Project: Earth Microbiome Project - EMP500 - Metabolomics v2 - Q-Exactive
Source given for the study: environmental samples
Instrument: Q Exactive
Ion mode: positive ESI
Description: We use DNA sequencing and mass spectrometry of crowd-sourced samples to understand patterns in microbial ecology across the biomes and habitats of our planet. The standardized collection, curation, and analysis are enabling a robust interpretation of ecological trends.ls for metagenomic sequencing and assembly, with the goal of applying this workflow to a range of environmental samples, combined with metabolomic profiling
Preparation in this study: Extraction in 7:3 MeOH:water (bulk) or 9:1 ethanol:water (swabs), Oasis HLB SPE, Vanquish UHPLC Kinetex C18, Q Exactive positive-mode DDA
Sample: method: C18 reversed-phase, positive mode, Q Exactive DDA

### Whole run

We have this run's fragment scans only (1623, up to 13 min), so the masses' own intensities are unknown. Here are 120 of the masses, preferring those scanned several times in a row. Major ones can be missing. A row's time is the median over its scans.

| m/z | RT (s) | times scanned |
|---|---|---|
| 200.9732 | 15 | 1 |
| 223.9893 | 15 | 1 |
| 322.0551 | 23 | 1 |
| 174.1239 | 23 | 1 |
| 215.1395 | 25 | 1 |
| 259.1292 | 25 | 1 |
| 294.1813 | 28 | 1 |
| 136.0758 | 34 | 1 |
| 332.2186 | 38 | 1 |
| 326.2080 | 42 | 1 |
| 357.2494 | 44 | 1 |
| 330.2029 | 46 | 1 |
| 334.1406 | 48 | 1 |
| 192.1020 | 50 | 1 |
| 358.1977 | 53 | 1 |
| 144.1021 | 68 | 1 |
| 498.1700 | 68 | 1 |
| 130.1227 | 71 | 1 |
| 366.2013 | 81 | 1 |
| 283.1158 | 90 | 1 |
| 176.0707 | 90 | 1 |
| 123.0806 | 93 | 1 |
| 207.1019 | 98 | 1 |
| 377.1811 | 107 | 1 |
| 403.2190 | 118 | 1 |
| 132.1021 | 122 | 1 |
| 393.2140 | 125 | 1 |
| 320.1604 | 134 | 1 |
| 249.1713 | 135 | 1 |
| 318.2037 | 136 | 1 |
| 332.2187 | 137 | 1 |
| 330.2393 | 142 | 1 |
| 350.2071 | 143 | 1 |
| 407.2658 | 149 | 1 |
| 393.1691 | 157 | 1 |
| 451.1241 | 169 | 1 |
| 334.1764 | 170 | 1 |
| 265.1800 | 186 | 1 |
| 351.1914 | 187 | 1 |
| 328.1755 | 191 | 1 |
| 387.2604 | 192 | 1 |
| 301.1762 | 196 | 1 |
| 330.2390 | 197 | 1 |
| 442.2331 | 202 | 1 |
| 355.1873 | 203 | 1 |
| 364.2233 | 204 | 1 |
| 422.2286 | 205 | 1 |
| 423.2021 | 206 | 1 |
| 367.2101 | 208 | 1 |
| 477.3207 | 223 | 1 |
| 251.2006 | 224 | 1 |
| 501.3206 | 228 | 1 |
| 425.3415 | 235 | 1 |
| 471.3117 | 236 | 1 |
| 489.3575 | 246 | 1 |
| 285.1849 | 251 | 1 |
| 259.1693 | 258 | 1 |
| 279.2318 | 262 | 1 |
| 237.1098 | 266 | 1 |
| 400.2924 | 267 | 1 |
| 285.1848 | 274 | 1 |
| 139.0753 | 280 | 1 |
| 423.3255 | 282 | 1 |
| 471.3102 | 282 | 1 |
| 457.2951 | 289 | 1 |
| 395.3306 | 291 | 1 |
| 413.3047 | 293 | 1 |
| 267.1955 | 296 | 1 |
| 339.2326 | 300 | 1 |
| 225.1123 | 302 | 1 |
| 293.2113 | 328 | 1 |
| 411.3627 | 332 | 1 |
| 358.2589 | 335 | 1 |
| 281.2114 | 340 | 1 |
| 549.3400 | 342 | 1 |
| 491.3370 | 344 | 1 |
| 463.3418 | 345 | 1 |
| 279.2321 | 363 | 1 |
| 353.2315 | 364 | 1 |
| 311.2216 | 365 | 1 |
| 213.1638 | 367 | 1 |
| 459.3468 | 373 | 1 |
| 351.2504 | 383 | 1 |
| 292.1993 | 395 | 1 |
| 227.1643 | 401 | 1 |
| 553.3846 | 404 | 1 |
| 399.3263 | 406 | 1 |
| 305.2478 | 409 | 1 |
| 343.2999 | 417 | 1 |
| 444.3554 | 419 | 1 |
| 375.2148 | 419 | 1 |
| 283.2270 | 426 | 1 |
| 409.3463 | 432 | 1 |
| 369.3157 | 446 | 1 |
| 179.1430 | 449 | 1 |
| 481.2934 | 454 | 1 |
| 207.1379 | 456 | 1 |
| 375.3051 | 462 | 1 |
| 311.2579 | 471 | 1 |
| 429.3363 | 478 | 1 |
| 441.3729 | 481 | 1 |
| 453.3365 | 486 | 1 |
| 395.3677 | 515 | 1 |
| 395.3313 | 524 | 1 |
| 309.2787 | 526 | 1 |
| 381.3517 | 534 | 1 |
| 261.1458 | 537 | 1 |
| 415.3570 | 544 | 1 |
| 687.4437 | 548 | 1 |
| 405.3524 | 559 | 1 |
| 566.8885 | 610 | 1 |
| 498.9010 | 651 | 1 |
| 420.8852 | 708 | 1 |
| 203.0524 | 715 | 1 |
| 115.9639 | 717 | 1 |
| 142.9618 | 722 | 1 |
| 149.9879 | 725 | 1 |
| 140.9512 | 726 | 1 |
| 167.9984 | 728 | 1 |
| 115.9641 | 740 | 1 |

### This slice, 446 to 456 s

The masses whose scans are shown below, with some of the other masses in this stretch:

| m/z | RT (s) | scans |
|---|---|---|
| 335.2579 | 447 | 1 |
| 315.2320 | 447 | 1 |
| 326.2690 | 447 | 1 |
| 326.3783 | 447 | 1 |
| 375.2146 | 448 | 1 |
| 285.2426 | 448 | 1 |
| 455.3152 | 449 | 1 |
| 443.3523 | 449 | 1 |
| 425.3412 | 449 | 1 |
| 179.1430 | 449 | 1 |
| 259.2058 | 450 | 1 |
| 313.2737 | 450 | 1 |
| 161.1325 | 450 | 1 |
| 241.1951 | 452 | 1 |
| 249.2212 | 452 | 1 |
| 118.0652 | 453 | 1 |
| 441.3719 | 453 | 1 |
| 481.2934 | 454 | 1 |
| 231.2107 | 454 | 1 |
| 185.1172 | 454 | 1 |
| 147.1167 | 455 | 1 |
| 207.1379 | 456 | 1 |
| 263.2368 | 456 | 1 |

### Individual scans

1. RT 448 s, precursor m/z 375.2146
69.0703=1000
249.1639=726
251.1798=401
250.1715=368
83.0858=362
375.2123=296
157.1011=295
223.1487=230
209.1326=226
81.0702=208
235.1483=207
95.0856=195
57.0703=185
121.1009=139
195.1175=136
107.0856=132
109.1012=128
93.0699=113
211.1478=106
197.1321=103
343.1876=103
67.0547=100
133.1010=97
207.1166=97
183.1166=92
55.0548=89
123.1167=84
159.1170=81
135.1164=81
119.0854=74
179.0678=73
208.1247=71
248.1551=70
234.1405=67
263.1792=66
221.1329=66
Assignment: Best ion formula, uncertain: C20H32NaO5+.
Annotated peaks:
  m/z 55.0548 C4H7+
  m/z 57.0703 C4H9+
  m/z 67.0547 C5H7+
  m/z 69.0703 C5H9+
  m/z 81.0702 C6H9+
  m/z 83.0858 C6H11+
  m/z 93.0699 C7H9+
  m/z 95.0856 C7H11+
  m/z 107.0856 C8H11+
  m/z 109.1012 C8H13+
  m/z 119.0854 C9H11+
  m/z 123.1167 C9H15+
  m/z 157.1011 C12H13+
  m/z 179.0678 C8H12NaO3+ (C12H20O2 lost)
  m/z 183.1166 C14H15+
  m/z 195.1175 C15H15+
  m/z 197.1321 C15H17+
  m/z 221.1329 C17H17+
  m/z 223.1487 C17H19+
  m/z 235.1483 C18H19+
  m/z 249.1639 C19H21+
  m/z 250.1715 C19H22+•
  m/z 251.1798 C19H23+
  m/z 343.1876 C19H28NaO4+ (CH4O lost)
  m/z 375.2123 C20H32NaO5+ precursor

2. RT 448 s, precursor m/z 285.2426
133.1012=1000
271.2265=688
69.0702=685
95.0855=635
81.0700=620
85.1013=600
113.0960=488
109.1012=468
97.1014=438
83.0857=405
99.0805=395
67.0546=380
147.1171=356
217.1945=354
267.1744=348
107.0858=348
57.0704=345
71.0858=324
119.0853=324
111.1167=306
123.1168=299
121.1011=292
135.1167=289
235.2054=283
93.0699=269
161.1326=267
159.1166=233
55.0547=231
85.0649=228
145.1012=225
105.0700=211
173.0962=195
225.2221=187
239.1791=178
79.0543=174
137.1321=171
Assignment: Ion C17H33O3+, likely [M+H]+ of C17H32O3; structure open.
Annotated peaks:
  m/z 55.0547 C4H7+
  m/z 57.0704 C4H9+
  m/z 67.0546 C5H7+
  m/z 69.0702 C5H9+
  m/z 71.0858 C5H11+
  m/z 79.0543 C6H7+
  m/z 81.0700 C6H9+
  m/z 83.0857 C6H11+
  m/z 85.0649 C5H9O+
  m/z 85.1013 C6H13+
  m/z 93.0699 C7H9+
  m/z 95.0855 C7H11+ (C10H22O3 lost)
  m/z 97.1014 C7H13+ (C10H20O3 lost)
  m/z 99.0805 C6H11O+ (C11H22O2 lost)
  m/z 105.0700 C8H9+
  m/z 107.0858 C8H11+
  m/z 109.1012 C8H13+ (C9H20O3 lost)
  m/z 111.1167 C8H15+ (C9H18O3 lost)
  m/z 113.0960 C7H13O+ (C10H20O2 lost)
  m/z 119.0853 C9H11+
  m/z 123.1168 C9H15+ (C8H18O3 lost)
  m/z 137.1321 C10H17+ (C7H16O3 lost)
  m/z 217.1945 C16H25+
  m/z 225.2221 C15H29O+ (C2H4O2 lost)
  m/z 235.2054 C16H27O+
  m/z 271.2265 C16H31O3+ (CH2 lost)
Candidates for C17H32O3 [M+H]+, with the chance of each:
  methyl 12-oxohexadecanoate, CCCCC(=O)CCCCCCCCCCC(=O)OC: 10%
  methyl 11-oxohexadecanoate, CCCCCC(=O)CCCCCCCCCC(=O)OC: 3%
  other: 87%

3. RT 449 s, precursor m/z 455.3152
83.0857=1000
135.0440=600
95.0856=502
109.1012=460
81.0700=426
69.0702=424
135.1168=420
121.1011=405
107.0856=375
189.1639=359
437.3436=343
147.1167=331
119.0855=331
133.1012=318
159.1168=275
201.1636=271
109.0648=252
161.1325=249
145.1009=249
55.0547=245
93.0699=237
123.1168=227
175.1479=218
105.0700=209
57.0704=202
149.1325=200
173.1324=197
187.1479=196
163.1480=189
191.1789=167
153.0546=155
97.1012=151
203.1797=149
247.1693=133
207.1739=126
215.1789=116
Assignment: Ion C29H43O4+, likely [M+H]+ of C29H42O4; structure open.
Annotated peaks:
  m/z 55.0547 C4H7+
  m/z 57.0704 C4H9+
  m/z 69.0702 C5H9+
  m/z 81.0700 C6H9+
  m/z 83.0857 C6H11+
  m/z 93.0699 C7H9+
  m/z 95.0856 C7H11+
  m/z 97.1012 C7H13+
  m/z 105.0700 C8H9+
  m/z 107.0856 C8H11+
  m/z 109.0648 C7H9O+
  m/z 109.1012 C8H13+
  m/z 119.0855 C9H11+
  m/z 123.1168 C9H15+
  m/z 135.0440 C8H7O2+
  m/z 149.1325 C11H17+
  m/z 153.0546 C8H9O3+
  m/z 161.1325 C12H17+
  m/z 163.1480 C12H19+
  m/z 173.1324 C13H17+
  m/z 175.1479 C13H19+
  m/z 187.1479 C14H19+
  m/z 189.1639 C14H21+
  m/z 191.1789 C14H23+
  m/z 201.1636 C15H21+
  m/z 203.1797 C15H23+
  m/z 207.1739 C14H23O+
  m/z 215.1789 C16H23+
  m/z 247.1693 C16H23O2+

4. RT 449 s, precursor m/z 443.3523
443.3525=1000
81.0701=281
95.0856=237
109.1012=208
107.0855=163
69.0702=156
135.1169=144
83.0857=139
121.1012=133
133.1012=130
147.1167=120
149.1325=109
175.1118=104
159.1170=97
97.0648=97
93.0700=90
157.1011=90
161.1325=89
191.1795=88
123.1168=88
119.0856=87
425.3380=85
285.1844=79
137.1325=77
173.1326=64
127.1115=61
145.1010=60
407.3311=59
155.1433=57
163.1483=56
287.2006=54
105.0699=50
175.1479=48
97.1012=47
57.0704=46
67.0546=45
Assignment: Level 3: related to the [M+H-H2O]+ ion of Panaxatriol, CC1(C)CCCC(C)(C2CCC3(C)C2C(O)CC2C4(C)CCC(O)C(C)(C)C4C(O)CC23C)O1, with -CH4 (-16.0313 Da). That gives C29H47O3+. The scaffold is a hypothesis.
Annotated peaks:
  m/z 57.0704 C4H9+
  m/z 67.0546 C5H7+
  m/z 69.0702 C5H9+
  m/z 81.0701 C6H9+
  m/z 83.0857 C6H11+
  m/z 93.0700 C7H9+
  m/z 95.0856 C7H11+
  m/z 105.0699 C8H9+
  m/z 107.0855 C8H11+
  m/z 109.1012 C8H13+
  m/z 119.0856 C9H11+
  m/z 123.1168 C9H15+
  m/z 127.1115 C8H15O+
  m/z 149.1325 C11H17+
  m/z 157.1011 C12H13+
  m/z 161.1325 C12H17+
  m/z 163.1483 C12H19+
  m/z 173.1326 C13H17+
  m/z 175.1479 C13H19+
  m/z 407.3311 C29H43O+ (2 H2O lost)
  m/z 443.3525 C29H47O3+ precursor

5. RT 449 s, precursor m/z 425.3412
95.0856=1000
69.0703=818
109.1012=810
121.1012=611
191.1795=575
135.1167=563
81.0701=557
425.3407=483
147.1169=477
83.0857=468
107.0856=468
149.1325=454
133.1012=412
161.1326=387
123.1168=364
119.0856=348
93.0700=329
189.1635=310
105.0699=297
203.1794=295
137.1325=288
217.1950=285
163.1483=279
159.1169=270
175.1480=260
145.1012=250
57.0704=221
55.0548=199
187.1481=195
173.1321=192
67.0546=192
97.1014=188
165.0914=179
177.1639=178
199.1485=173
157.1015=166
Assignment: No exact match. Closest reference: Katonic acid methyl ester, COC(=O)C1(C)CCC2(C)CCC3(C)C(=CCC4C5(C)CCC(O)C(C)(C)C5CCC43C)C2C1 ([M+H-H2O]+ 453.3727), shifted by -28.0313 (-C2H4). That gives C29H45O2+. The scaffold is a hypothesis.
Annotated peaks:
  m/z 55.0548 C4H7+
  m/z 57.0704 C4H9+
  m/z 67.0546 C5H7+
  m/z 69.0703 C5H9+
  m/z 81.0701 C6H9+
  m/z 83.0857 C6H11+
  m/z 93.0700 C7H9+
  m/z 95.0856 C7H11+
  m/z 97.1014 C7H13+
  m/z 105.0699 C8H9+
  m/z 107.0856 C8H11+
  m/z 109.1012 C8H13+
  m/z 119.0856 C9H11+
  m/z 123.1168 C9H15+
  m/z 137.1325 C10H17+
  m/z 149.1325 C11H17+
  m/z 161.1326 C12H17+
  m/z 163.1483 C12H19+
  m/z 173.1321 C13H17+
  m/z 175.1480 C13H19+
  m/z 177.1639 C13H21+
  m/z 187.1481 C14H19+
  m/z 189.1635 C14H21+
  m/z 191.1795 C14H23+
  m/z 203.1794 C15H23+
  m/z 217.1950 C16H25+
  m/z 425.3407 C29H45O2+ precursor

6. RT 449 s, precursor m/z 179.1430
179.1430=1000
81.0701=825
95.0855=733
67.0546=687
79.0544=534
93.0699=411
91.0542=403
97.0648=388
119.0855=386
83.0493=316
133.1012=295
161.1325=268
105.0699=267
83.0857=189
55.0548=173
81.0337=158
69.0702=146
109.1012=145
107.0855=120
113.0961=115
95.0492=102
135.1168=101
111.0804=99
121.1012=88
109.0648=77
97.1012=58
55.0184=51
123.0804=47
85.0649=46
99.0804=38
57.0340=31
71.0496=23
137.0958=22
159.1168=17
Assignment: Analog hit: FA 18:2 | [M+H-H2O]+ | delta -84.0939 | -C6H12. Ion formula C12H19O+.
Annotated peaks:
  m/z 55.0184 C3H3O+ (C9H16 lost)
  m/z 55.0548 C4H7+ (C8H12O lost)
  m/z 67.0546 C5H7+ (C7H12O lost)
  m/z 69.0702 C5H9+ (C7H10O lost)
  m/z 71.0496 C4H7O+ (C8H12 lost)
  m/z 79.0544 C6H7+ (C6H12O lost)
  m/z 81.0701 C6H9+ (C6H10O lost)
  m/z 83.0493 C5H7O+ (C7H12 lost)
  m/z 83.0857 C6H11+ (C6H8O lost)
  m/z 85.0649 C5H9O+ (C7H10 lost)
  m/z 91.0542 C7H7+ (C5H12O lost)
  m/z 93.0699 C7H9+ (C5H10O lost)
  m/z 95.0492 C6H7O+ (C6H12 lost)
  m/z 95.0855 C7H11+ (C5H8O lost)
  m/z 97.0648 C6H9O+ (C6H10 lost)
  m/z 97.1012 C7H13+ (C5H6O lost)
  m/z 99.0804 C6H11O+ (C6H8 lost)
  m/z 105.0699 C8H9+ (C4H10O lost)
  m/z 107.0855 C8H11+ (C4H8O lost)
  m/z 109.0648 C7H9O+ (C5H10 lost)
  m/z 109.1012 C8H13+ (C4H6O lost)
  m/z 111.0804 C7H11O+ (C5H8 lost)
  m/z 119.0855 C9H11+ (C3H8O lost)
  m/z 123.0804 C8H11O+ (C4H8 lost)
  m/z 137.0958 C9H13O+ (C3H6 lost)
  m/z 161.1325 C12H17+ (H2O lost)
  m/z 179.1430 C12H19O+ precursor

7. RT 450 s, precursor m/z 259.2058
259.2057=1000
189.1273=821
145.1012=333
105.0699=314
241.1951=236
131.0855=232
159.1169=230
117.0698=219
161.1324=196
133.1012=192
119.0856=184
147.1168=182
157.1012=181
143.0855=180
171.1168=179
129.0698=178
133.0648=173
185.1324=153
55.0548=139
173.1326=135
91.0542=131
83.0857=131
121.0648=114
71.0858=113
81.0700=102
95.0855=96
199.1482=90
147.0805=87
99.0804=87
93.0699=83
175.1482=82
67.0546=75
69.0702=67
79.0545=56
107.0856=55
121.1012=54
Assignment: Composition C18H27O+; not identified further. Class: Fatty Acyls.
Annotated peaks:
  m/z 55.0548 C4H7+
  m/z 67.0546 C5H7+ (C13H20O lost)
  m/z 69.0702 C5H9+ (C13H18O lost)
  m/z 71.0858 C5H11+ (C13H16O lost)
  m/z 79.0545 C6H7+ (C12H20O lost)
  m/z 81.0700 C6H9+ (C12H18O lost)
  m/z 83.0857 C6H11+ (C12H16O lost)
  m/z 91.0542 C7H7+ (C11H20O lost)
  m/z 93.0699 C7H9+ (C11H18O lost)
  m/z 95.0855 C7H11+ (C11H16O lost)
  m/z 99.0804 C6H11O+ (C12H16 lost)
  m/z 105.0699 C8H9+ (C10H18O lost)
  m/z 107.0856 C8H11+ (C10H16O lost)
  m/z 117.0698 C9H9+ (C9H18O lost)
  m/z 119.0856 C9H11+ (C9H16O lost)
  m/z 121.0648 C8H9O+ (C10H18 lost)
  m/z 129.0698 C10H9+ (C8H18O lost)
  m/z 133.0648 C9H9O+ (C9H18 lost)
  m/z 143.0855 C11H11+ (C7H16O lost)
  m/z 147.0805 C10H11O+ (C8H16 lost)
  m/z 157.1012 C12H13+ (C6H14O lost)
  m/z 161.1324 C12H17+ (C6H10O lost)
  m/z 171.1168 C13H15+ (C5H12O lost)
  m/z 173.1326 C13H17+ (C5H10O lost)
  m/z 175.1482 C13H19+ (C5H8O lost)
  m/z 185.1324 C14H17+ (C4H10O lost)
  m/z 189.1273 C13H17O+ (C5H10 lost)
  m/z 199.1482 C15H19+ (C3H8O lost)
  m/z 241.1951 C18H25+ (H2O lost)
  m/z 259.2057 C18H27O+ precursor

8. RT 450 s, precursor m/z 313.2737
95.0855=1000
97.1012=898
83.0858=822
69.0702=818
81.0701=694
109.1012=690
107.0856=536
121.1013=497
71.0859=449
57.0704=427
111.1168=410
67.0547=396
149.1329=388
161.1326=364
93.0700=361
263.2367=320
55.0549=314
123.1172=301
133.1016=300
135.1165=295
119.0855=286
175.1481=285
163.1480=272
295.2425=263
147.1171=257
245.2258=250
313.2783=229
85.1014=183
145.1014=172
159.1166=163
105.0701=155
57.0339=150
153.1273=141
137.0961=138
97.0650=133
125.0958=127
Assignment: Composition C19H37O3+; not identified further. Class: Fatty Acyls.
Annotated peaks:
  m/z 55.0549 C4H7+
  m/z 57.0339 C3H5O+
  m/z 57.0704 C4H9+
  m/z 67.0547 C5H7+
  m/z 69.0702 C5H9+
  m/z 71.0859 C5H11+
  m/z 81.0701 C6H9+
  m/z 83.0858 C6H11+
  m/z 85.1014 C6H13+
  m/z 93.0700 C7H9+
  m/z 95.0855 C7H11+
  m/z 97.0650 C6H9O+
  m/z 97.1012 C7H13+
  m/z 105.0701 C8H9+
  m/z 107.0856 C8H11+
  m/z 109.1012 C8H13+
  m/z 111.1168 C8H15+
  m/z 119.0855 C9H11+
  m/z 123.1172 C9H15+ (C10H22O3 lost)
  m/z 125.0958 C8H13O+ (C11H24O2 lost)
  m/z 137.0961 C9H13O+
  m/z 149.1329 C11H17+
  m/z 153.1273 C10H17O+ (C9H20O2 lost)
  m/z 161.1326 C12H17+
  m/z 163.1480 C12H19+
  m/z 245.2258 C18H29+
  m/z 263.2367 C18H31O+

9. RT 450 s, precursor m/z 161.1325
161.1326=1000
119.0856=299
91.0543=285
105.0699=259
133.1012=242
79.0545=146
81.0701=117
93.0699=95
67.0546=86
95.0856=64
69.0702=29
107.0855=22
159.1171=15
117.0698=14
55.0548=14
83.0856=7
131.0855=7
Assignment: Composition C12H17+; not identified further.
Annotated peaks:
  m/z 55.0548 C4H7+ (C8H10 lost)
  m/z 67.0546 C5H7+ (C7H10 lost)
  m/z 69.0702 C5H9+ (C7H8 lost)
  m/z 79.0545 C6H7+ (C6H10 lost)
  m/z 81.0701 C6H9+ (C6H8 lost)
  m/z 91.0543 C7H7+ (C5H10 lost)
  m/z 93.0699 C7H9+ (C5H8 lost)
  m/z 95.0856 C7H11+ (C5H6 lost)
  m/z 105.0699 C8H9+ (C4H8 lost)
  m/z 107.0855 C8H11+ (C4H6 lost)
  m/z 117.0698 C9H9+ (C3H8 lost)
  m/z 119.0856 C9H11+ (C3H6 lost)
  m/z 161.1326 C12H17+ precursor

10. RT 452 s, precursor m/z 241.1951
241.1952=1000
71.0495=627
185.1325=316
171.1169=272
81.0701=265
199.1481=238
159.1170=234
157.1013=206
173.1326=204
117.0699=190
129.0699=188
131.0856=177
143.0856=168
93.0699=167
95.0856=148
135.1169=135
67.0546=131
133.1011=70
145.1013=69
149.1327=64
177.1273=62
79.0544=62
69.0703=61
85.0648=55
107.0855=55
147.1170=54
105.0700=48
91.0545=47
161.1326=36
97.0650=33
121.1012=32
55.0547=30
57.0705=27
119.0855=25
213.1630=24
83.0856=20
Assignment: Best ion formula, uncertain: C18H25+.
Annotated peaks:
  m/z 55.0547 C4H7+ (C14H18 lost)
  m/z 57.0705 C4H9+ (C14H16 lost)
  m/z 67.0546 C5H7+ (C13H18 lost)
  m/z 69.0703 C5H9+ (C13H16 lost)
  m/z 79.0544 C6H7+ (C12H18 lost)
  m/z 81.0701 C6H9+ (C12H16 lost)
  m/z 91.0545 C7H7+ (C11H18 lost)
  m/z 93.0699 C7H9+ (C11H16 lost)
  m/z 95.0856 C7H11+ (C11H14 lost)
  m/z 105.0700 C8H9+ (C10H16 lost)
  m/z 107.0855 C8H11+ (C10H14 lost)
  m/z 117.0699 C9H9+ (C9H16 lost)
  m/z 129.0699 C10H9+ (C8H16 lost)
  m/z 143.0856 C11H11+ (C7H14 lost)
  m/z 149.1327 C11H17+ (C7H8 lost)
  m/z 157.1013 C12H13+ (C6H12 lost)
  m/z 161.1326 C12H17+ (C6H8 lost)
  m/z 171.1169 C13H15+ (C5H10 lost)
  m/z 173.1326 C13H17+ (C5H8 lost)
  m/z 185.1325 C14H17+ (C4H8 lost)
  m/z 199.1481 C15H19+ (C3H6 lost)
  m/z 241.1952 C18H25+ precursor

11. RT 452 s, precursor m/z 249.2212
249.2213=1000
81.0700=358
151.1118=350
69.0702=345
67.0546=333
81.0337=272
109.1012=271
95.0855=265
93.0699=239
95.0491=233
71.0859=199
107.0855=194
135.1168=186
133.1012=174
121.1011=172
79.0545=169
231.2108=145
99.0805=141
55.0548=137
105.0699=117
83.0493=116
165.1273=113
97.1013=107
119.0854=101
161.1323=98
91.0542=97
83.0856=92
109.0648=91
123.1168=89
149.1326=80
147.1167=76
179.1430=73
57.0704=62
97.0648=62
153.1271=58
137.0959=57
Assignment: Composition C17H29O+; not identified further.
Annotated peaks:
  m/z 55.0548 C4H7+ (C13H22O lost)
  m/z 57.0704 C4H9+ (C13H20O lost)
  m/z 67.0546 C5H7+ (C12H22O lost)
  m/z 69.0702 C5H9+ (C12H20O lost)
  m/z 71.0859 C5H11+ (C12H18O lost)
  m/z 79.0545 C6H7+ (C11H22O lost)
  m/z 81.0337 C5H5O+ (C12H24 lost)
  m/z 81.0700 C6H9+ (C11H20O lost)
  m/z 83.0493 C5H7O+ (C12H22 lost)
  m/z 83.0856 C6H11+ (C11H18O lost)
  m/z 91.0542 C7H7+ (C10H22O lost)
  m/z 93.0699 C7H9+ (C10H20O lost)
  m/z 95.0491 C6H7O+ (C11H22 lost)
  m/z 95.0855 C7H11+ (C10H18O lost)
  m/z 97.0648 C6H9O+ (C11H20 lost)
  m/z 97.1013 C7H13+ (C10H16O lost)
  m/z 99.0805 C6H11O+ (C11H18 lost)
  m/z 105.0699 C8H9+ (C9H20O lost)
  m/z 107.0855 C8H11+ (C9H18O lost)
  m/z 109.0648 C7H9O+ (C10H20 lost)
  m/z 109.1012 C8H13+ (C9H16O lost)
  m/z 119.0854 C9H11+ (C8H18O lost)
  m/z 123.1168 C9H15+ (C8H14O lost)
  m/z 137.0959 C9H13O+ (C8H16 lost)
  m/z 149.1326 C11H17+ (C6H12O lost)
  m/z 151.1118 C10H15O+ (C7H14 lost)
  m/z 153.1271 C10H17O+ (C7H12 lost)
  m/z 161.1323 C12H17+ (C5H12O lost)
  m/z 165.1273 C11H17O+ (C6H12 lost)
  m/z 179.1430 C12H19O+ (C5H10 lost)
  m/z 231.2108 C17H27+ (H2O lost)
  m/z 249.2213 C17H29O+ precursor

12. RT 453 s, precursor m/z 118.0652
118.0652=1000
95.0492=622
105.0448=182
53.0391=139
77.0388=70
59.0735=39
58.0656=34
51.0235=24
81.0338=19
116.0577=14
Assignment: Best ion formula, uncertain: C8H8N+.

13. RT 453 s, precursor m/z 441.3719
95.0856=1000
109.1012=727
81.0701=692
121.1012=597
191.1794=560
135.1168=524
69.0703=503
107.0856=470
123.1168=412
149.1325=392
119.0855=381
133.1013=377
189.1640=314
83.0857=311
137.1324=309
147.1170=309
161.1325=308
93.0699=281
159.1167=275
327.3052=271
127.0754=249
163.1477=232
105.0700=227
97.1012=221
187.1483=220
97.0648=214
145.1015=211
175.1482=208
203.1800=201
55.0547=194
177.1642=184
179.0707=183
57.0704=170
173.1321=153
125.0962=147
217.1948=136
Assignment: Composition C30H49O2+; not identified further. Class: Prenol lipids.
Annotated peaks:
  m/z 55.0547 C4H7+
  m/z 57.0704 C4H9+
  m/z 69.0703 C5H9+
  m/z 81.0701 C6H9+
  m/z 83.0857 C6H11+
  m/z 93.0699 C7H9+
  m/z 95.0856 C7H11+
  m/z 97.0648 C6H9O+
  m/z 97.1012 C7H13+
  m/z 105.0700 C8H9+
  m/z 107.0856 C8H11+
  m/z 109.1012 C8H13+
  m/z 119.0855 C9H11+
  m/z 123.1168 C9H15+
  m/z 125.0962 C8H13O+
  m/z 127.0754 C7H11O2+
  m/z 137.1324 C10H17+
  m/z 149.1325 C11H17+
  m/z 161.1325 C12H17+
  m/z 163.1477 C12H19+
  m/z 173.1321 C13H17+
  m/z 175.1482 C13H19+
  m/z 177.1642 C13H21+
  m/z 187.1483 C14H19+
  m/z 189.1640 C14H21+
  m/z 191.1794 C14H23+
  m/z 203.1800 C15H23+
  m/z 217.1948 C16H25+
  m/z 327.3052 C24H39+ (C6H10O2 lost)
Candidates for C30H48O2 [M+H]+, with the chance of each:
  allobetulone, CC1(C)CCC23CCC4(C)C(CCC5C6(C)CCC(=O)C(C)(C)C6CCC54C)C2C1OC3: 8%
  Betulinaldehyde, C=C(C)C1CCC2(C=O)CCC3(C)C(CCC4C5(C)CCC(O)C(C)(C)C5CCC43C)C12: 4%
  CC1(C)CCC23CCC4(C)C(CCC5C6(C)C(=O)CCC(C)(C)C6CCC54C)C2C1OC3: 4%
  C=C(C=O)C1CCC2(C)CCC3(C)C(CCC4C5(C)CCC(O)C(C)(C)C5CCC43C)C12: 3%
  other: 81%

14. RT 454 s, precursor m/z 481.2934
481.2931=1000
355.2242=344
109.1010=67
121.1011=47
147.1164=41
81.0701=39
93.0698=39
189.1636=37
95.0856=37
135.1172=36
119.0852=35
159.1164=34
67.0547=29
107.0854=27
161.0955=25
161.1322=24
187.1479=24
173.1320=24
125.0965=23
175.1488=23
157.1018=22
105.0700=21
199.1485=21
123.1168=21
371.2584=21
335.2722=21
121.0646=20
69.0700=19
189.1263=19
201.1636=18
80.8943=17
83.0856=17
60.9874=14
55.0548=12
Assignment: Ion C28H42NaO5+, likely [M+Na]+ of C28H42O5; structure open. This scan alone may not settle the call.
Annotated peaks:
  m/z 67.0547 C5H7+
  m/z 69.0700 C5H9+
  m/z 81.0701 C6H9+
  m/z 83.0856 C6H11+
  m/z 93.0698 C7H9+
  m/z 95.0856 C7H11+
  m/z 105.0700 C8H9+
  m/z 107.0854 C8H11+
  m/z 109.1010 C8H13+
  m/z 119.0852 C9H11+
  m/z 121.0646 C8H9O+
  m/z 123.1168 C9H15+
  m/z 125.0965 C8H13O+
  m/z 157.1018 C12H13+
  m/z 161.0955 C11H13O+
  m/z 161.1322 C12H17+
  m/z 173.1320 C13H17+
  m/z 175.1488 C13H19+
  m/z 187.1479 C14H19+
  m/z 189.1636 C14H21+
  m/z 199.1485 C15H19+
  m/z 201.1636 C15H21+
  m/z 355.2242 C21H32NaO3+ (C7H10O2 lost)
  m/z 371.2584 C24H35O3+ (C4H7NaO2 lost)
  m/z 481.2931 C28H42NaO5+ precursor

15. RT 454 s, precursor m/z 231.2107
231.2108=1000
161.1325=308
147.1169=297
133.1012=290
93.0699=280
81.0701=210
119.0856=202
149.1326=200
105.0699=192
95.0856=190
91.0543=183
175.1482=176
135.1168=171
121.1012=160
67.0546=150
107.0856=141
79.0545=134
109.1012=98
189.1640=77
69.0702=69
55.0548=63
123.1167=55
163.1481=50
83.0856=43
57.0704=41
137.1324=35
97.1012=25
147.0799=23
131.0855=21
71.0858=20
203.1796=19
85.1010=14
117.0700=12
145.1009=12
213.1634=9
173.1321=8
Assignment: Composition C17H27+; not identified further.
Annotated peaks:
  m/z 55.0548 C4H7+ (C13H20 lost)
  m/z 57.0704 C4H9+ (C13H18 lost)
  m/z 67.0546 C5H7+ (C12H20 lost)
  m/z 69.0702 C5H9+ (C12H18 lost)
  m/z 71.0858 C5H11+ (C12H16 lost)
  m/z 79.0545 C6H7+ (C11H20 lost)
  m/z 81.0701 C6H9+ (C11H18 lost)
  m/z 83.0856 C6H11+ (C11H16 lost)
  m/z 85.1010 C6H13+ (C11H14 lost)
  m/z 91.0543 C7H7+ (C10H20 lost)
  m/z 93.0699 C7H9+ (C10H18 lost)
  m/z 95.0856 C7H11+ (C10H16 lost)
  m/z 97.1012 C7H13+ (C10H14 lost)
  m/z 105.0699 C8H9+ (C9H18 lost)
  m/z 107.0856 C8H11+ (C9H16 lost)
  m/z 109.1012 C8H13+ (C9H14 lost)
  m/z 119.0856 C9H11+ (C8H16 lost)
  m/z 123.1167 C9H15+ (C8H12 lost)
  m/z 137.1324 C10H17+ (C7H10 lost)
  m/z 149.1326 C11H17+ (C6H10 lost)
  m/z 161.1325 C12H17+ (C5H10 lost)
  m/z 163.1481 C12H19+ (C5H8 lost)
  m/z 175.1482 C13H19+ (C4H8 lost)
  m/z 189.1640 C14H21+ (C3H6 lost)
  m/z 203.1796 C15H23+ (C2H4 lost)
  m/z 231.2108 C17H27+ precursor

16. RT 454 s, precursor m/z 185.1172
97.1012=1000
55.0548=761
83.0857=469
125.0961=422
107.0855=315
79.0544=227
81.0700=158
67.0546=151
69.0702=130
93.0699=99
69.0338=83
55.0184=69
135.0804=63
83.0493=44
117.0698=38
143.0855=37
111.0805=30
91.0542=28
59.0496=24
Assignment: Level 3: related to the [M+H-H2O]+ ion of Azelaic acid, O=C(O)CCCCCCCC(=O)O, with +CH2 (+14.0157 Da). That gives C10H17O3+. Most simply one more CH2 (methylated form or homolog), position undetermined.
Annotated peaks:
  m/z 55.0184 C3H3O+ (C7H14O2 lost)
  m/z 55.0548 C4H7+ (C6H10O3 lost)
  m/z 59.0496 C3H7O+ (C7H10O2 lost)
  m/z 67.0546 C5H7+ (C5H10O3 lost)
  m/z 69.0338 C4H5O+ (C6H12O2 lost)
  m/z 69.0702 C5H9+ (C5H8O3 lost)
  m/z 79.0544 C6H7+ (C4H10O3 lost)
  m/z 81.0700 C6H9+ (C4H8O3 lost)
  m/z 83.0493 C5H7O+ (C5H10O2 lost)
  m/z 83.0857 C6H11+ (C4H6O3 lost)
  m/z 91.0542 C7H7+
  m/z 93.0699 C7H9+ (C3H8O3 lost)
  m/z 97.1012 C7H13+ (C3H4O3 lost)
  m/z 107.0855 C8H11+ (C2H6O3 lost)
  m/z 111.0805 C7H11O+ (C3H6O2 lost)
  m/z 125.0961 C8H13O+ (C2H4O2 lost)
  m/z 135.0804 C9H11O+

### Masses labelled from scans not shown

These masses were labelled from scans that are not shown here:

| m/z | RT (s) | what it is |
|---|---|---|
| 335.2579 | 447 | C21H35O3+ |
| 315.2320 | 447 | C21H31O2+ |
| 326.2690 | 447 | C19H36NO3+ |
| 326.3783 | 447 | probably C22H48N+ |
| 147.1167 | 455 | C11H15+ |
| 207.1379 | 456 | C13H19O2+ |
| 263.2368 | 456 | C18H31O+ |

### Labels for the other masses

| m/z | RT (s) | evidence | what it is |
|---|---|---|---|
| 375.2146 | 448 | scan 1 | tentatively C20H32NaO5+ |
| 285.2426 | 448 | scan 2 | probably C17H32O3 [M+H]+ |
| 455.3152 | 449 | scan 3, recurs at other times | probably C29H42O4 [M+H]+ (perhaps background, or a peak's tail) |
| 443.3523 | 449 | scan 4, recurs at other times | C29H47O3+ (perhaps background, or a peak's tail) |
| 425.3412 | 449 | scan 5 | C29H45O2+ |
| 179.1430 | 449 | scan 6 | C12H19O+ |
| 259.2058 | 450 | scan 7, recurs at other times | C18H27O+ (perhaps background, or a peak's tail) |
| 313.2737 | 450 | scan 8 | C19H37O3+ |
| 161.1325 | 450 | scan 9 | C12H17+ |
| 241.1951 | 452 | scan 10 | tentatively C18H25+ |
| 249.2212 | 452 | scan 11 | C17H29O+ |
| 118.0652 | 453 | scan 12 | tentatively C8H8N+ |
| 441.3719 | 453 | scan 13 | C30H49O2+ |
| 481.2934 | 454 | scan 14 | probably C28H42O5 [M+Na]+ |
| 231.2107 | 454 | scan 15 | C17H27+ |
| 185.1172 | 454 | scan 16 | C10H17O3+ |